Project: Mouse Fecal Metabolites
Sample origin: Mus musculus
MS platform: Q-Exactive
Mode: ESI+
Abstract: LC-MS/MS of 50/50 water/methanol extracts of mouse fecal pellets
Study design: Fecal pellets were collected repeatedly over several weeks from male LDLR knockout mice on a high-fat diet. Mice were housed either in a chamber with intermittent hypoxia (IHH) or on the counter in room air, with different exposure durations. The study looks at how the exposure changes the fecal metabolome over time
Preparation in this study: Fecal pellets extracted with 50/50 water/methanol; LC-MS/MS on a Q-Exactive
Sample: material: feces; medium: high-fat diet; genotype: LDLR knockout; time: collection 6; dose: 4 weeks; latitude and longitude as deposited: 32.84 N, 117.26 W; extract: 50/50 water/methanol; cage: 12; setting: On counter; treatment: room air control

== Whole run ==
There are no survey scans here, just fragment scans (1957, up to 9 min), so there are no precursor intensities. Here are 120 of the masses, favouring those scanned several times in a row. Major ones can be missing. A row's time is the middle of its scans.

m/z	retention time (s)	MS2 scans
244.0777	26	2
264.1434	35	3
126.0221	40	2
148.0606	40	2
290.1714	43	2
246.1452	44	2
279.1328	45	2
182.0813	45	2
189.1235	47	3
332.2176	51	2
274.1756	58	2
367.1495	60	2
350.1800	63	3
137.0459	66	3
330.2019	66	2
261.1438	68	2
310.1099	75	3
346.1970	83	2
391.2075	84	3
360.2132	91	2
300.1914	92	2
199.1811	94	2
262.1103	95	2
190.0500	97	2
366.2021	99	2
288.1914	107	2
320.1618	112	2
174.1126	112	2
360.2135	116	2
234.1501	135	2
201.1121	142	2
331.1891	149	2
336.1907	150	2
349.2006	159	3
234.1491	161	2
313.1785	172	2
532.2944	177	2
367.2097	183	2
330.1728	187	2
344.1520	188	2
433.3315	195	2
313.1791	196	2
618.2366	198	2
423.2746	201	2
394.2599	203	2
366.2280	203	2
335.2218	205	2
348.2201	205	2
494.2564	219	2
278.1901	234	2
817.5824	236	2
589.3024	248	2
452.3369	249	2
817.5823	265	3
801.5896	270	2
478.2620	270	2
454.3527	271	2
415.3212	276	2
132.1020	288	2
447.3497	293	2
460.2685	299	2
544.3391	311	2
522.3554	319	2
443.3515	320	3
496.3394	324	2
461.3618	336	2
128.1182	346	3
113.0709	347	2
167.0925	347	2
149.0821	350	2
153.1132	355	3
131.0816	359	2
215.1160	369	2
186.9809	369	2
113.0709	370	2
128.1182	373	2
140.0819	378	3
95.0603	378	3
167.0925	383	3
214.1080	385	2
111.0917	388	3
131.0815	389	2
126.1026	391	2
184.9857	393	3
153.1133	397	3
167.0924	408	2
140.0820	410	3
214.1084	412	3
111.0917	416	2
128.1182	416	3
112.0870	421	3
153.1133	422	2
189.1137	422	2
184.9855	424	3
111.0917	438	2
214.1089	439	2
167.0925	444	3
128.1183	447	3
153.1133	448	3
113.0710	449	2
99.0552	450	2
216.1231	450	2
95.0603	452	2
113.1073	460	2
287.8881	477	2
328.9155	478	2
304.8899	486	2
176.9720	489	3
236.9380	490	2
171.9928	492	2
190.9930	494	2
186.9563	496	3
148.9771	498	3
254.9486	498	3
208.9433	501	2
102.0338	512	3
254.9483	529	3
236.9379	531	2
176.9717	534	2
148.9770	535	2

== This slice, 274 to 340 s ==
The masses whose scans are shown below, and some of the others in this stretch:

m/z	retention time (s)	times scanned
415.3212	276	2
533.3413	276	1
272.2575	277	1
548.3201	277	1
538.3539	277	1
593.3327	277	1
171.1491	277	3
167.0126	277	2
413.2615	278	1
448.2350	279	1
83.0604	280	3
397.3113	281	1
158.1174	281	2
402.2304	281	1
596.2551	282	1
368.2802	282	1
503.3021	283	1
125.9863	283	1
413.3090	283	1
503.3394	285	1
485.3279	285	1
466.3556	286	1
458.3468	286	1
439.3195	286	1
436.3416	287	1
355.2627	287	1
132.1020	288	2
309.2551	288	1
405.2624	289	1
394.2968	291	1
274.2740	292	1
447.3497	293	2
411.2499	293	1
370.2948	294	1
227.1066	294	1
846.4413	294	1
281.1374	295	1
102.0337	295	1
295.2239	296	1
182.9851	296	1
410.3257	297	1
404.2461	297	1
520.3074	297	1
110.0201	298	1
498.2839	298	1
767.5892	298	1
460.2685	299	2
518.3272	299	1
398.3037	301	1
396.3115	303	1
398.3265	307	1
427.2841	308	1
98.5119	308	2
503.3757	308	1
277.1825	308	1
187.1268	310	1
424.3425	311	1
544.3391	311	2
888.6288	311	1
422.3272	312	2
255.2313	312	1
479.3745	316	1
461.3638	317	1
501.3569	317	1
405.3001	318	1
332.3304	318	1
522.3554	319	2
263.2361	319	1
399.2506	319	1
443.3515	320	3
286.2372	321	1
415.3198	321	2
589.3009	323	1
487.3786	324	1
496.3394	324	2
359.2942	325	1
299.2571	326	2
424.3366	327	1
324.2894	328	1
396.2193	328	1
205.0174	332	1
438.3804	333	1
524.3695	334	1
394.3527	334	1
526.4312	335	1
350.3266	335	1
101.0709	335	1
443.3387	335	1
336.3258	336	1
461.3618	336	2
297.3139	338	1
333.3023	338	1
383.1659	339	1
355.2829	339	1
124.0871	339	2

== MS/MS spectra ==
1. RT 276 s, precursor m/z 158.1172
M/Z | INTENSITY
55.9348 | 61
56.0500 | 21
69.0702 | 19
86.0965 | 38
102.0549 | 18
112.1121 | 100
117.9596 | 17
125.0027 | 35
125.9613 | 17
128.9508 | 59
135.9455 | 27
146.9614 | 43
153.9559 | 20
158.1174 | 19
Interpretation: Likely formula C8H15NO2 ([M+H]+, ion C8H16NO2+). Some main peaks are unassigned, so the spectrum may be mixed.

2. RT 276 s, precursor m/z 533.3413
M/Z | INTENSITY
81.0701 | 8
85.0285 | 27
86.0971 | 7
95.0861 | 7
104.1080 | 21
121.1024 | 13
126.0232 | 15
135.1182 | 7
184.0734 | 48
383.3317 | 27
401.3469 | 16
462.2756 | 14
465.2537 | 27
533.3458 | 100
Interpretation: By mass alone: 104.1080 C5H14NO+, 95.0861 C7H11+, 86.0971 C5H12N+, 85.0285 C4H5O2+, 81.0701 C6H9+. Formula: undetermined. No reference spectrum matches.

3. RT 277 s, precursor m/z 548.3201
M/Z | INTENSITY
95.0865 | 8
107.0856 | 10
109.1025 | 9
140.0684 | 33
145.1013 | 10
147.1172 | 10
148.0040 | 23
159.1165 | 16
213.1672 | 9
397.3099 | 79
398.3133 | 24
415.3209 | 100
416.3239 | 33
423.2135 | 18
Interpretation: Composition C27H50NO8S+; not identified further.

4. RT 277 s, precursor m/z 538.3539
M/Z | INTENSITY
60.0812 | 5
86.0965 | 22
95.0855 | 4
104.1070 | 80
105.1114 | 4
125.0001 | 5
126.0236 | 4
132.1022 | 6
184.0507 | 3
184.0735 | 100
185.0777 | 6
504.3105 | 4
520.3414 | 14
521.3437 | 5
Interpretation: Tentative composition C26H53NO8P+. This scan alone may not settle the call.
Peak formulas, by exact mass:
- m/z 520.3414 C26H51NO7P+
- m/z 184.0735 C5H15NO4P+
- m/z 132.1022 C6H14NO2+
- m/z 125.0001 C2H6O4P+
- m/z 104.1070 C5H14NO+
- m/z 86.0965 C5H12N+
- m/z 60.0812 C3H10N+

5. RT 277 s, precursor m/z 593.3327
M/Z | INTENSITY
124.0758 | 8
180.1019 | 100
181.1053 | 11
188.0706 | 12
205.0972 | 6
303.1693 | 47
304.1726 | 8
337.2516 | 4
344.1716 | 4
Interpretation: [M+H]+ of C33H44N4O6; best candidate, uncertain: Urobilinogen, CCC1=C(C)C(Cc2[nH]c(Cc3[nH]c(CC4NC(=O)C(C)=C4CC)c(C)c3CCC(=O)O)c(CCC(=O)O)c2C)NC1=O. Likely class: Tetrapyrroles and derivatives.
Peak formulas, by exact mass:
- m/z 337.2516 C24H33O+
- m/z 303.1693 C17H23N2O3+
- m/z 205.0972 C11H13N2O2+
- m/z 188.0706 C11H10NO2+
- m/z 180.1019 C10H14NO2+
- m/z 124.0758 C7H10NO+
Chance of each structure for C33H44N4O6 [M+H]+:
- 0.63 Urobilinogen, CCC1=C(C)C(Cc2[nH]c(Cc3[nH]c(CC4NC(=O)C(C)=C4CC)c(C)c3CCC(=O)O)c(CCC(=O)O)c2C)NC1=O
- 0.06 CCC1=C(C)C(Cc2[nH]c(Cc3[nH]c(CC4NC(=O)C(CC)=C4C)c(C)c3CCC(=O)O)c(CCC(=O)O)c2C)NC1=O
- 0.31 other

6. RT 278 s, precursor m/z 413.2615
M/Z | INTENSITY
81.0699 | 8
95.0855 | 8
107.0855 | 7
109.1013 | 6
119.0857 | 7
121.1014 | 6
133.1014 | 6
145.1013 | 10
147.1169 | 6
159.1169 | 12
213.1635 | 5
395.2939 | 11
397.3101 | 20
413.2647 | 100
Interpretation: By mass alone: 159.1169 C12H15+, 147.1169 C11H15+, 145.1013 C11H13+, 133.1014 C10H13+, 121.1014 C9H13+, 119.0857 C9H11+, 109.1013 C8H13+, 107.0855 C8H11+, 95.0855 C7H11+, 81.0699 C6H9+. Formula: undetermined. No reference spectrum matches.

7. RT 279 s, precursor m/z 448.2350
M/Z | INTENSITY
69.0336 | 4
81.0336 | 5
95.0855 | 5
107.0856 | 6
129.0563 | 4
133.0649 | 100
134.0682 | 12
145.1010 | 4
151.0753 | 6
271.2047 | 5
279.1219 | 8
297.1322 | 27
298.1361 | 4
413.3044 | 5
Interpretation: Likely formula C24H30O7 ([M+NH4]+, ion C24H34NO7+).
Peak formulas, by exact mass:
- m/z 297.1322 C15H21O6+
- m/z 279.1219 C15H19O5+
- m/z 271.2047 C19H27O+
- m/z 151.0753 C9H11O2+
- m/z 145.1010 C11H13+
- m/z 133.0649 C9H9O+
- m/z 107.0856 C8H11+
- m/z 95.0855 C7H11+
- m/z 81.0336 C5H5O+

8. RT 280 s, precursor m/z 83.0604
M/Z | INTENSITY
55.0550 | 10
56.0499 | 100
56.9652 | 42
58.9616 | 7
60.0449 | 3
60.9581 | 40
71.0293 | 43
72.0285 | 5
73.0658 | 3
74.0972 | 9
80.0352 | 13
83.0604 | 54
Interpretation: Composition C4H7N2+; not identified further. This scan alone may not settle the call.

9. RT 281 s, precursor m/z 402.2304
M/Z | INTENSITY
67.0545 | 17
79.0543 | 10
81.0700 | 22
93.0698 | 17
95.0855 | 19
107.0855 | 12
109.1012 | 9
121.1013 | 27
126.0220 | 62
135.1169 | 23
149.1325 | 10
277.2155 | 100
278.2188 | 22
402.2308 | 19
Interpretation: Tentatively the lipid FA 18:3;O amide of taurine (C20H35NO5S, [M+H]+).
Peak formulas, by exact mass:
- m/z 402.2308 C20H36NO5S+ (precursor)
- m/z 277.2155 C18H29O2+
- m/z 149.1325 C11H17+
- m/z 135.1169 C10H15+
- m/z 126.0220 C2H8NO3S+
- m/z 121.1013 C9H13+
- m/z 109.1012 C8H13+
- m/z 107.0855 C8H11+
- m/z 95.0855 C7H11+
- m/z 93.0698 C7H9+
- m/z 81.0700 C6H9+
- m/z 79.0543 C6H7+
- m/z 67.0545 C5H7+

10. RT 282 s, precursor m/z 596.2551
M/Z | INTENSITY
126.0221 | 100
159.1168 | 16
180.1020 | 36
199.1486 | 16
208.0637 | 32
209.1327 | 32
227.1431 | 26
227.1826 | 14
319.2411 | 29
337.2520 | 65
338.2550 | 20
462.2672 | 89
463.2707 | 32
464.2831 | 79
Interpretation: [M+H]+ of C26H45NO10S2; a weak lead is 3-Sulfocholyltaurine, CC(CCC(=O)NCCS(=O)(=O)O)C1CCC2C3C(O)CC4CC(OS(=O)(=O)O)CCC4(C)C3CC(O)C12C or something close to it.
Peak formulas, by exact mass:
- m/z 462.2672 C22H40NO9+
- m/z 337.2520 C24H33O+
- m/z 319.2411 C24H31+
- m/z 227.1826 C14H27S+
- m/z 227.1431 C16H19O+
- m/z 209.1327 C16H17+
- m/z 208.0637 C7H14NO4S+
- m/z 199.1486 C15H19+
- m/z 180.1020 C10H14NO2+
- m/z 159.1168 C12H15+
- m/z 126.0221 C2H8NO3S+
Chance of each structure for C26H45NO10S2 [M+H]+:
- 0.18 3-Sulfocholyltaurine, CC(CCC(=O)NCCS(=O)(=O)O)C1CCC2C3C(O)CC4CC(OS(=O)(=O)O)CCC4(C)C3CC(O)C12C
- 0.09 CC(CCC(=O)NCCS(=O)(=O)O)C1CCC2C3C(OS(=O)(=O)O)CC4CC(O)CCC4(C)C3CC(O)C12C
- 0.05 CC(CCC(=O)NCCS(=O)(=O)O)C1CCC2C3C(OS(=O)(=O)O)C(O)C4CC(O)CCC4(C)C3CCC12C
- 0.68 other

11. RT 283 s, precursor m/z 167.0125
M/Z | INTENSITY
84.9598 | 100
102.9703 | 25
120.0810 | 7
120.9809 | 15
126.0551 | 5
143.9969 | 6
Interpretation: Reads as inorganic or metal-containing ion.

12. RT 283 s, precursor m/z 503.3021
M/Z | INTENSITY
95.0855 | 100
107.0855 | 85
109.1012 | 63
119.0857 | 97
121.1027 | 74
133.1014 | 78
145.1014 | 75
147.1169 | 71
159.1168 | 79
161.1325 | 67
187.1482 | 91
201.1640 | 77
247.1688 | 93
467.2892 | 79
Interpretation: By mass alone: 161.1325 C12H17+, 159.1168 C12H15+, 147.1169 C11H15+, 145.1014 C11H13+, 133.1014 C10H13+, 119.0857 C9H11+, 109.1012 C8H13+, 107.0855 C8H11+, 95.0855 C7H11+. Formula candidates: C29H43O7+ 0.17. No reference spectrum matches.

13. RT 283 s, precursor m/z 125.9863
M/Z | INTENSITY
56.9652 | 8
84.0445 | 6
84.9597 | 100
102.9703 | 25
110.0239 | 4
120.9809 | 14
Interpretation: Likely calcium adduct ion: CaC3H4NO2+.

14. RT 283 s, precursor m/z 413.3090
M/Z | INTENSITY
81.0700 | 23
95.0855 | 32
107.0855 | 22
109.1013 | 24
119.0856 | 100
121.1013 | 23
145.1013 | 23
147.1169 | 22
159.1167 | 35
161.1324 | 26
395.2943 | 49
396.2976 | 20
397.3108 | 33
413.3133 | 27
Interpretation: By mass alone: 161.1324 C12H17+, 159.1167 C12H15+, 147.1169 C11H15+, 145.1013 C11H13+, 121.1013 C9H13+, 119.0856 C9H11+, 109.1013 C8H13+, 107.0855 C8H11+, 95.0855 C7H11+, 81.0700 C6H9+. Formula: undetermined. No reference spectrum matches.

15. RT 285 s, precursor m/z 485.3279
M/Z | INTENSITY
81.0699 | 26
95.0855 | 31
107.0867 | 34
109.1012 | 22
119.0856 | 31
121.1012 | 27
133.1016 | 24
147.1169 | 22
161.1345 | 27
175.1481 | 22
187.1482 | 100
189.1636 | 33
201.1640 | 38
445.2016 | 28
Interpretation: Likely formula C30H44O5 ([M+H]+, ion C30H45O5+). Likely class: Prenol lipids.
Peak formulas, by exact mass:
- m/z 201.1640 C15H21+
- m/z 189.1636 C14H21+
- m/z 187.1482 C14H19+
- m/z 175.1481 C13H19+
- m/z 147.1169 C11H15+
- m/z 133.1016 C10H13+
- m/z 121.1012 C9H13+
- m/z 119.0856 C9H11+
- m/z 109.1012 C8H13+
- m/z 95.0855 C7H11+
- m/z 81.0699 C6H9+

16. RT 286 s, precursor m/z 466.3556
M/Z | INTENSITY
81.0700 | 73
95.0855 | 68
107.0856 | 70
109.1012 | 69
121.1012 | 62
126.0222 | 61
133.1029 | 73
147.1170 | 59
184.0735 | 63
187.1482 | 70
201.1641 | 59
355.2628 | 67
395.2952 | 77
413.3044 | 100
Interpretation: By mass alone: 147.1170 C11H15+, 121.1012 C9H13+, 109.1012 C8H13+, 107.0856 C8H11+, 95.0855 C7H11+, 81.0700 C6H9+. Formula: undetermined. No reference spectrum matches.

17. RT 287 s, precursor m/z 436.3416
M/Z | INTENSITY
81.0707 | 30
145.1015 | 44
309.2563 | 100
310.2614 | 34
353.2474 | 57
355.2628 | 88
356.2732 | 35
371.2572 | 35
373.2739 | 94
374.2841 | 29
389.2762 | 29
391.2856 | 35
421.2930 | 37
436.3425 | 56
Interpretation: Likely formula C26H42O4 ([M+NH4]+, ion C26H46NO4+). Likely class: Steroids and steroid derivatives.
Peak formulas, by exact mass:
- m/z 436.3425 C26H46NO4+ (precursor)
- m/z 391.2856 C24H39O4+
- m/z 374.2841 C24H38O3+•
- m/z 373.2739 C24H37O3+
- m/z 356.2732 C24H36O2+•
- m/z 355.2628 C24H35O2+
- m/z 309.2563 C23H33+
- m/z 145.1015 C11H13+
- m/z 81.0707 C6H9+
Chance of each structure for C26H42O4 [M+NH4]+:
- 0.13 CCOC(=O)CCC(C)C1CCC2C3CCC4CC(O)CCC4(C)C3CC(=O)C12C (in silico)
- 0.06 COC(=O)CCC(C)C1CCC2C3CCC4CC(OC)CCC4(C)C3CC(=O)C12C
- 0.81 other

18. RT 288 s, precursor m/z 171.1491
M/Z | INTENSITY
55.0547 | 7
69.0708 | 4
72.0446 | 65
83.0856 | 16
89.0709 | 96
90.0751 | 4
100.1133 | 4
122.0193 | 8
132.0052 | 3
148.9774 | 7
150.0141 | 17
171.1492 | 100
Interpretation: [M+H]+ of C9H18N2O; best candidate, uncertain: 3-Cyclohexyl-1,1-dimethylurea, CN(C)C(=O)NC1CCCCC1. Likely class: Organic carbonic acids and derivatives.
Peak formulas, by exact mass:
- m/z 171.1492 C9H19N2O+ (precursor)
- m/z 89.0709 C3H9N2O+
- m/z 83.0856 C6H11+
- m/z 72.0446 C3H6NO+
- m/z 69.0708 C5H9+
- m/z 55.0547 C4H7+
Chance of each structure for C9H18N2O [M+H]+:
- 0.63 3-Cyclohexyl-1,1-dimethylurea, CN(C)C(=O)NC1CCCCC1
- 0.37 other

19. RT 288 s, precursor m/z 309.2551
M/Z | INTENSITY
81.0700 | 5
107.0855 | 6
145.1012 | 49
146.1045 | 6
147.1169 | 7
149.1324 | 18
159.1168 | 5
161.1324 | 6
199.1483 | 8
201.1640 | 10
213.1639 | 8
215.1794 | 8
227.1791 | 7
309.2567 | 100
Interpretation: Tentative composition C23H33+. May be an in-source fragment.
Peak formulas, by exact mass:
- m/z 309.2567 C23H33+ (precursor)
- m/z 227.1791 C17H23+
- m/z 215.1794 C16H23+
- m/z 213.1639 C16H21+
- m/z 201.1640 C15H21+
- m/z 199.1483 C15H19+
- m/z 161.1324 C12H17+
- m/z 159.1168 C12H15+
- m/z 149.1324 C11H17+
- m/z 147.1169 C11H15+
- m/z 145.1012 C11H13+
- m/z 107.0855 C8H11+
- m/z 81.0700 C6H9+

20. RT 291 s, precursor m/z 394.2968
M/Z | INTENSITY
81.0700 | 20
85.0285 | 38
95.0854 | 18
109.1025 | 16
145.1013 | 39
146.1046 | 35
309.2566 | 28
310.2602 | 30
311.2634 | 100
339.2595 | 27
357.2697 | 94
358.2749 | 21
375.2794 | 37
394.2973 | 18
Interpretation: Tentative composition C23H40NO4+. This scan alone may not settle the call.

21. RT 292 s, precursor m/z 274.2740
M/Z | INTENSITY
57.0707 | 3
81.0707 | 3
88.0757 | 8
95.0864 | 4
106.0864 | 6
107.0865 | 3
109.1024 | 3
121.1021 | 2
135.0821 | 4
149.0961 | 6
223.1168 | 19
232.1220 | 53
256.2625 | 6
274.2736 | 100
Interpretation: Composition C16H36NO2+; not identified further.

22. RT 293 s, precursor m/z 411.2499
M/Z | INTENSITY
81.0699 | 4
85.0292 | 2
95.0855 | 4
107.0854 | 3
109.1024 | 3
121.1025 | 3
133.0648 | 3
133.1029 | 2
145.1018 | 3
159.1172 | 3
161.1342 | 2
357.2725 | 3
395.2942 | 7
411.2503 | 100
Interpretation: Tentative composition C24H36NaO4+. This scan alone may not settle the call.

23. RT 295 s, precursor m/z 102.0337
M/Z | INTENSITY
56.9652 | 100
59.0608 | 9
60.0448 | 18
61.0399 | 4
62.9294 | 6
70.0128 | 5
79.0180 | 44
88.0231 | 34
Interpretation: Formula: undetermined. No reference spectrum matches.

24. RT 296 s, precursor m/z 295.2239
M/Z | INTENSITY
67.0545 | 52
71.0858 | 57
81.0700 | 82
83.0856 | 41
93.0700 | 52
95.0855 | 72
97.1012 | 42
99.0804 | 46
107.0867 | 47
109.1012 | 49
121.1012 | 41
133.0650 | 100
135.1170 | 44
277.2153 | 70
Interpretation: By mass alone: 97.1012 C7H13+, 95.0855 C7H11+, 93.0700 C7H9+, 83.0856 C6H11+, 81.0700 C6H9+, 71.0858 C5H11+, 67.0545 C5H7+. Formula candidates: C16H32NaO3+ 0.21. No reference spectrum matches.

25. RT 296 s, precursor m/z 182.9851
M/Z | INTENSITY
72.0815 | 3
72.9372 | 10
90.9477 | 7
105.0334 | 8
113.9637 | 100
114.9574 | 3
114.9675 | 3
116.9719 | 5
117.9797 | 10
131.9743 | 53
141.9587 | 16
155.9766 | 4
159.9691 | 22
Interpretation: Reads as inorganic or metal-containing ion.

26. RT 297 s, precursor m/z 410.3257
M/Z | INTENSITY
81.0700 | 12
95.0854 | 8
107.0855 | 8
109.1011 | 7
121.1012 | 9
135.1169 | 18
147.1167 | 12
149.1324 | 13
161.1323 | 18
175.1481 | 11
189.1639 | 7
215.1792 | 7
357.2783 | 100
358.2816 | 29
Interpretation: Likely Deoxycholic acid, CC(CCC(=O)O)C1CCC2C3CCC4CC(O)CCC4(C)C3CC(O)C12C or a close isomer (C24H40O4, [M+NH4]+).
Peak formulas, by exact mass:
- m/z 357.2783 C24H37O2+
- m/z 215.1792 C16H23+
- m/z 189.1639 C14H21+
- m/z 175.1481 C13H19+
- m/z 161.1323 C12H17+
- m/z 149.1324 C11H17+
- m/z 147.1167 C11H15+
- m/z 135.1169 C10H15+
- m/z 121.1012 C9H13+
- m/z 109.1011 C8H13+
- m/z 107.0855 C8H11+
- m/z 95.0854 C7H11+
- m/z 81.0700 C6H9+
Chance of each structure for C24H40O4 [M+NH4]+:
- 0.41 Deoxycholic acid, CC(CCC(=O)O)C1CCC2C3CCC4CC(O)CCC4(C)C3CC(O)C12C
- 0.08 Hyodeoxycholic acid, CC(CCC(=O)O)C1CCC2C3CC(O)C4CC(O)CCC4(C)C3CCC12C
- 0.08 ChenoDeoxyCholic acid, CC(CCC(=O)O)C1CCC2C3C(O)CC4CC(O)CCC4(C)C3CCC12C
- 0.04 CC(CCC(=O)O)C1CCC2C3CCC4CC(O)CCC4(C)C3C(O)CC12C
- 0.04 11beta,12beta-Dihydroxy-5beta-cholan-24-oic Acid, CC(CCC(=O)O)C1CCC2C3CCC4CCCCC4(C)C3C(O)C(O)C12C
- 0.35 other

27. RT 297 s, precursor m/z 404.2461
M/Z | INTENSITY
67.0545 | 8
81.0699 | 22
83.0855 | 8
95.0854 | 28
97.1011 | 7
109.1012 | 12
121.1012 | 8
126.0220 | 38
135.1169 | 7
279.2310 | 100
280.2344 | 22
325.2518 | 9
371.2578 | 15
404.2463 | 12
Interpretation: Tentative composition C20H38NO5S+.
Peak formulas, by exact mass:
- m/z 404.2463 C20H38NO5S+ (precursor)
- m/z 279.2310 C18H31O2+
- m/z 135.1169 C10H15+
- m/z 126.0220 C2H8NO3S+
- m/z 121.1012 C9H13+
- m/z 109.1012 C8H13+
- m/z 97.1011 C7H13+
- m/z 95.0854 C7H11+
- m/z 83.0855 C6H11+
- m/z 81.0699 C6H9+
- m/z 67.0545 C5H7+

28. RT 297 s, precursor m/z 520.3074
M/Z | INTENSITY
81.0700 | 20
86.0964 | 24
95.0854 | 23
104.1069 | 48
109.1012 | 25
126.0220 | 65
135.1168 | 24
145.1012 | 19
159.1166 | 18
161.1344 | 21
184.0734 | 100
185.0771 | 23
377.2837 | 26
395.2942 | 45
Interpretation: By mass alone: 159.1166 C12H15+, 145.1012 C11H13+, 135.1168 C10H15+, 109.1012 C8H13+, 104.1069 C5H14NO+, 95.0854 C7H11+, 86.0964 C5H12N+, 81.0700 C6H9+. Formula: undetermined. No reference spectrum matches. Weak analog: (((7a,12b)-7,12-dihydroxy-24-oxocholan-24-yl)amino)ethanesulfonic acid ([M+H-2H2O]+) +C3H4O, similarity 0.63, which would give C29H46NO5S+.

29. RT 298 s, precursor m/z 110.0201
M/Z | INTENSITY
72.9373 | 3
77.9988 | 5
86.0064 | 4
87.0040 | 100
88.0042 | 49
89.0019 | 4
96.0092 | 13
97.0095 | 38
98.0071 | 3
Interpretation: Reads as inorganic or metal-containing ion. This scan alone may not settle the call.

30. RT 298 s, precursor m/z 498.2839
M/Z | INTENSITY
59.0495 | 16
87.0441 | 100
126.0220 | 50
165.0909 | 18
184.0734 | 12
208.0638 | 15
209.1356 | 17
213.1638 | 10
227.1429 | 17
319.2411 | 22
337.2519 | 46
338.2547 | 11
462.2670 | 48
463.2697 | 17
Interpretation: Tentative composition C26H44NO6S+. This scan alone may not settle the call.
Peak formulas, by exact mass:
- m/z 462.2670 C26H40NO4S+
- m/z 337.2519 C24H33O+
- m/z 319.2411 C24H31+
- m/z 227.1429 C16H19O+
- m/z 213.1638 C16H21+
- m/z 209.1356 C13H21S+
- m/z 208.0638 C7H14NO4S+
- m/z 165.0909 C10H13O2+
- m/z 126.0220 C2H8NO3S+
- m/z 87.0441 C4H7O2+
- m/z 59.0495 C3H7O+

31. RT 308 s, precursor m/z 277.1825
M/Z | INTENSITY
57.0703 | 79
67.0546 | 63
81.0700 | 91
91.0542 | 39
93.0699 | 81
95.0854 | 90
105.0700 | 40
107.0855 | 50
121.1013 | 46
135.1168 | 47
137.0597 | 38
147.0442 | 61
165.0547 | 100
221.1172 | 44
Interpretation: By mass alone: 67.0546 C5H7+, 57.0703 C4H9+. Formula: undetermined. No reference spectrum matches.

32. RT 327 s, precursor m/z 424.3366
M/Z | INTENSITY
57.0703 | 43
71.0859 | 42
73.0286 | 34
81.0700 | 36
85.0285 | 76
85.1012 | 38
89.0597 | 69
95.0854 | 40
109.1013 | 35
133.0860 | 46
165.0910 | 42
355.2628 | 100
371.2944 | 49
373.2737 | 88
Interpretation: By mass alone: 109.1013 C8H13+, 95.0854 C7H11+, 89.0597 C4H9O2+, 85.1012 C6H13+, 85.0285 C4H5O2+, 81.0700 C6H9+, 73.0286 C3H5O2+, 71.0859 C5H11+, 57.0703 C4H9+. Formula: undetermined. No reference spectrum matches.

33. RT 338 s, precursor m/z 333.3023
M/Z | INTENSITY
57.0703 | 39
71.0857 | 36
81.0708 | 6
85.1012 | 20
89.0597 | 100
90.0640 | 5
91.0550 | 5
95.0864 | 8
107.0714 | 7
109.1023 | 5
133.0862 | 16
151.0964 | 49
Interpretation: [M+H]+ of C19H40O4; a weak lead is 2-[2-(2-tridecoxyethoxy)ethoxy]ethanol, CCCCCCCCCCCCCOCCOCCOCCO or something close to it. Likely class: Organooxygen compounds.
Peak formulas, by exact mass:
- m/z 151.0964 C6H15O4+
- m/z 109.1023 C8H13+
- m/z 107.0714 C4H11O3+
- m/z 95.0864 C7H11+
- m/z 91.0550 C7H7+
- m/z 85.1012 C6H13+
- m/z 81.0708 C6H9+
- m/z 71.0857 C5H11+
- m/z 57.0703 C4H9+

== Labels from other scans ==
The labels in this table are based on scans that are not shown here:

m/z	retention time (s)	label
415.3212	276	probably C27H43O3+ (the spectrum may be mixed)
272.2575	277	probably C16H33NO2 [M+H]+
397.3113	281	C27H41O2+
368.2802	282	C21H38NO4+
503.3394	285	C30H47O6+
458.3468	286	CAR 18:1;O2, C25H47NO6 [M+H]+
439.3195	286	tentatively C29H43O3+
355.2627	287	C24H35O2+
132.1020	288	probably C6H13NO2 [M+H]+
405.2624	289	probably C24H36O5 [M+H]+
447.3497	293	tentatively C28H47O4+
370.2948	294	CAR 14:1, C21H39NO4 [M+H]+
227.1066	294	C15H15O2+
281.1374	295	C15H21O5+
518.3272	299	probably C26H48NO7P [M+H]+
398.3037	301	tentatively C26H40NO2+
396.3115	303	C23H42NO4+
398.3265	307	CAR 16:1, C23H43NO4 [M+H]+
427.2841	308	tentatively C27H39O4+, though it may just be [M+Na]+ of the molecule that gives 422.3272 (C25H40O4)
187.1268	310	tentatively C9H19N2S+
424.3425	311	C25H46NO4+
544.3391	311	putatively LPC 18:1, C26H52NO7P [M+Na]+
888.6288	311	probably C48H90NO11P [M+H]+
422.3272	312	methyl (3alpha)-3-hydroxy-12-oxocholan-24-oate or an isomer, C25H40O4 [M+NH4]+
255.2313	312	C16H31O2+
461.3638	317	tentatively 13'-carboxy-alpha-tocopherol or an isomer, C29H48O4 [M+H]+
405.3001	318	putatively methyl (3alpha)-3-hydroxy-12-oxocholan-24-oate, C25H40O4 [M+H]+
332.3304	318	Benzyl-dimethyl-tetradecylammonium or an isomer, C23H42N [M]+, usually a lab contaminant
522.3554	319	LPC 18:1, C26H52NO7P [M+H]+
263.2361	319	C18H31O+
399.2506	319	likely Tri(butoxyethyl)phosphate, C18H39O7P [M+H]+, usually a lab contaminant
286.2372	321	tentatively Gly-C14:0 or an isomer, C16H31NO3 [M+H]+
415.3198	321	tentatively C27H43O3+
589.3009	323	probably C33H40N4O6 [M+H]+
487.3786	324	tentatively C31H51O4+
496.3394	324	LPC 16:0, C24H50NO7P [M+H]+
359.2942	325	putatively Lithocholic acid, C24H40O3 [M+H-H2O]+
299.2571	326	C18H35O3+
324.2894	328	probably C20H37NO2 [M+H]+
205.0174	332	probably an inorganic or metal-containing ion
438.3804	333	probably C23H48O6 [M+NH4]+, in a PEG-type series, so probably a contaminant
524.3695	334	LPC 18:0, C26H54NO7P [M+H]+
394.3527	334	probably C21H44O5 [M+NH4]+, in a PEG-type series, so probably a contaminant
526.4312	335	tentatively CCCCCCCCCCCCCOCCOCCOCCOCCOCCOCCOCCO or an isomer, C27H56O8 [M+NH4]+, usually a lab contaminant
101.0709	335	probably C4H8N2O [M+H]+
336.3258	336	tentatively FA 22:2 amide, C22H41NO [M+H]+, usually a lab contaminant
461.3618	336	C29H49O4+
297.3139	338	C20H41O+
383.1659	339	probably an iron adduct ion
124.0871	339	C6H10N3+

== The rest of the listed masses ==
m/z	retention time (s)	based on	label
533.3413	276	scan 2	unassigned
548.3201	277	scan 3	probably C27H50NO8S+
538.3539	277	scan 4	tentatively C26H53NO8P+
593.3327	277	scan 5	tentatively Urobilinogen, C33H44N4O6 [M+H]+
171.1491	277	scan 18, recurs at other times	tentatively 3-Cyclohexyl-1,1-dimethylurea, C9H18N2O [M+H]+ (perhaps background, or a peak's tail)
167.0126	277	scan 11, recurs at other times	probably an inorganic or metal-containing ion (perhaps background, or a peak's tail)
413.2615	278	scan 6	unassigned
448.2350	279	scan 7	probably C24H30O7 [M+NH4]+
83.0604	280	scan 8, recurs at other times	probably C4H7N2+ (perhaps background, or a peak's tail)
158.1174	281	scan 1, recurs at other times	probably C8H15NO2 [M+H]+ (the spectrum may be mixed) (perhaps background, or a peak's tail)
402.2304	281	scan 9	tentatively FA 18:3;O amide of taurine, C20H35NO5S [M+H]+
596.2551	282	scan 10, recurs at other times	tentatively 3-Sulfocholyltaurine or an isomer, C26H45NO10S2 [M+H]+ (perhaps background, or a peak's tail)
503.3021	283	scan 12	unassigned
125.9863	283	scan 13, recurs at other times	probably a calcium adduct ion (perhaps background, or a peak's tail)
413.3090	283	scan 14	unassigned
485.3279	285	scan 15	probably C30H44O5 [M+H]+
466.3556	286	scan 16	unassigned
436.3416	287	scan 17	probably C26H42O4 [M+NH4]+
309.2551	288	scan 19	tentatively C23H33+
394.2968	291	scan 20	tentatively C23H40NO4+
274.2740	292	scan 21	probably C16H36NO2+
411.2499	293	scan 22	tentatively C24H36NaO4+
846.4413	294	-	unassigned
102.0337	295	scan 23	unassigned
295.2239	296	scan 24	unassigned
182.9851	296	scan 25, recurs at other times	probably an inorganic or metal-containing ion (perhaps background, or a peak's tail)
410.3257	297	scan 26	likely Deoxycholic acid or an isomer, C24H40O4 [M+NH4]+
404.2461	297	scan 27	tentatively C20H38NO5S+
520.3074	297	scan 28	unassigned
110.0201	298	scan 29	probably an inorganic or metal-containing ion
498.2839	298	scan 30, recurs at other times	tentatively C26H44NO6S+ (perhaps background, or a peak's tail)
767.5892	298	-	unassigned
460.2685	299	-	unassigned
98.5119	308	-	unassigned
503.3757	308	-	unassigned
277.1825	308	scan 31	unassigned
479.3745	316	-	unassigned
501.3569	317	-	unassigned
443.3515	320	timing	probably [M+H-H2O]+ of the molecule that gives 461.3638 (tentatively 13'-carboxy-alpha-tocopherol or an isomer)
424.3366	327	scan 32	unassigned
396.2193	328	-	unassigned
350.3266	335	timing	probably [M+NH4]+ of the molecule that gives 333.3023 (tentatively 2-[2-(2-tridecoxyethoxy)ethoxy]ethanol or an isomer), usually a lab contaminant
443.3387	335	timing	probably [M+Na]+ of the molecule that gives 438.3804 (C23H48O6), in a PEG-type series, so probably a contaminant
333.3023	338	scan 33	tentatively 2-[2-(2-tridecoxyethoxy)ethoxy]ethanol or an isomer, C19H40O4 [M+H]+, usually a lab contaminant
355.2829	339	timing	probably [M+Na]+ of the molecule that gives 333.3023 (tentatively 2-[2-(2-tridecoxyethoxy)ethoxy]ethanol or an isomer), usually a lab contaminant

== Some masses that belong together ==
- At 317 s, 2 masses probably come from one molecule, tentatively 13'-carboxy-alpha-tocopherol or an isomer (C29H48O4): 461.3638 [M+H]+ and 443.3515 [M+H-H2O]+.
- At 333 s, 2 masses probably come from one molecule, C23H48O6, in a PEG-type series, so probably a contaminant: 438.3804 [M+NH4]+ and 443.3387 [M+Na]+.
- At 338 s, 3 masses probably come from one molecule, tentatively 2-[2-(2-tridecoxyethoxy)ethoxy]ethanol or an isomer (C19H40O4), usually a lab contaminant: 333.3023 [M+H]+, 355.2829 [M+Na]+ and 350.3266 [M+NH4]+.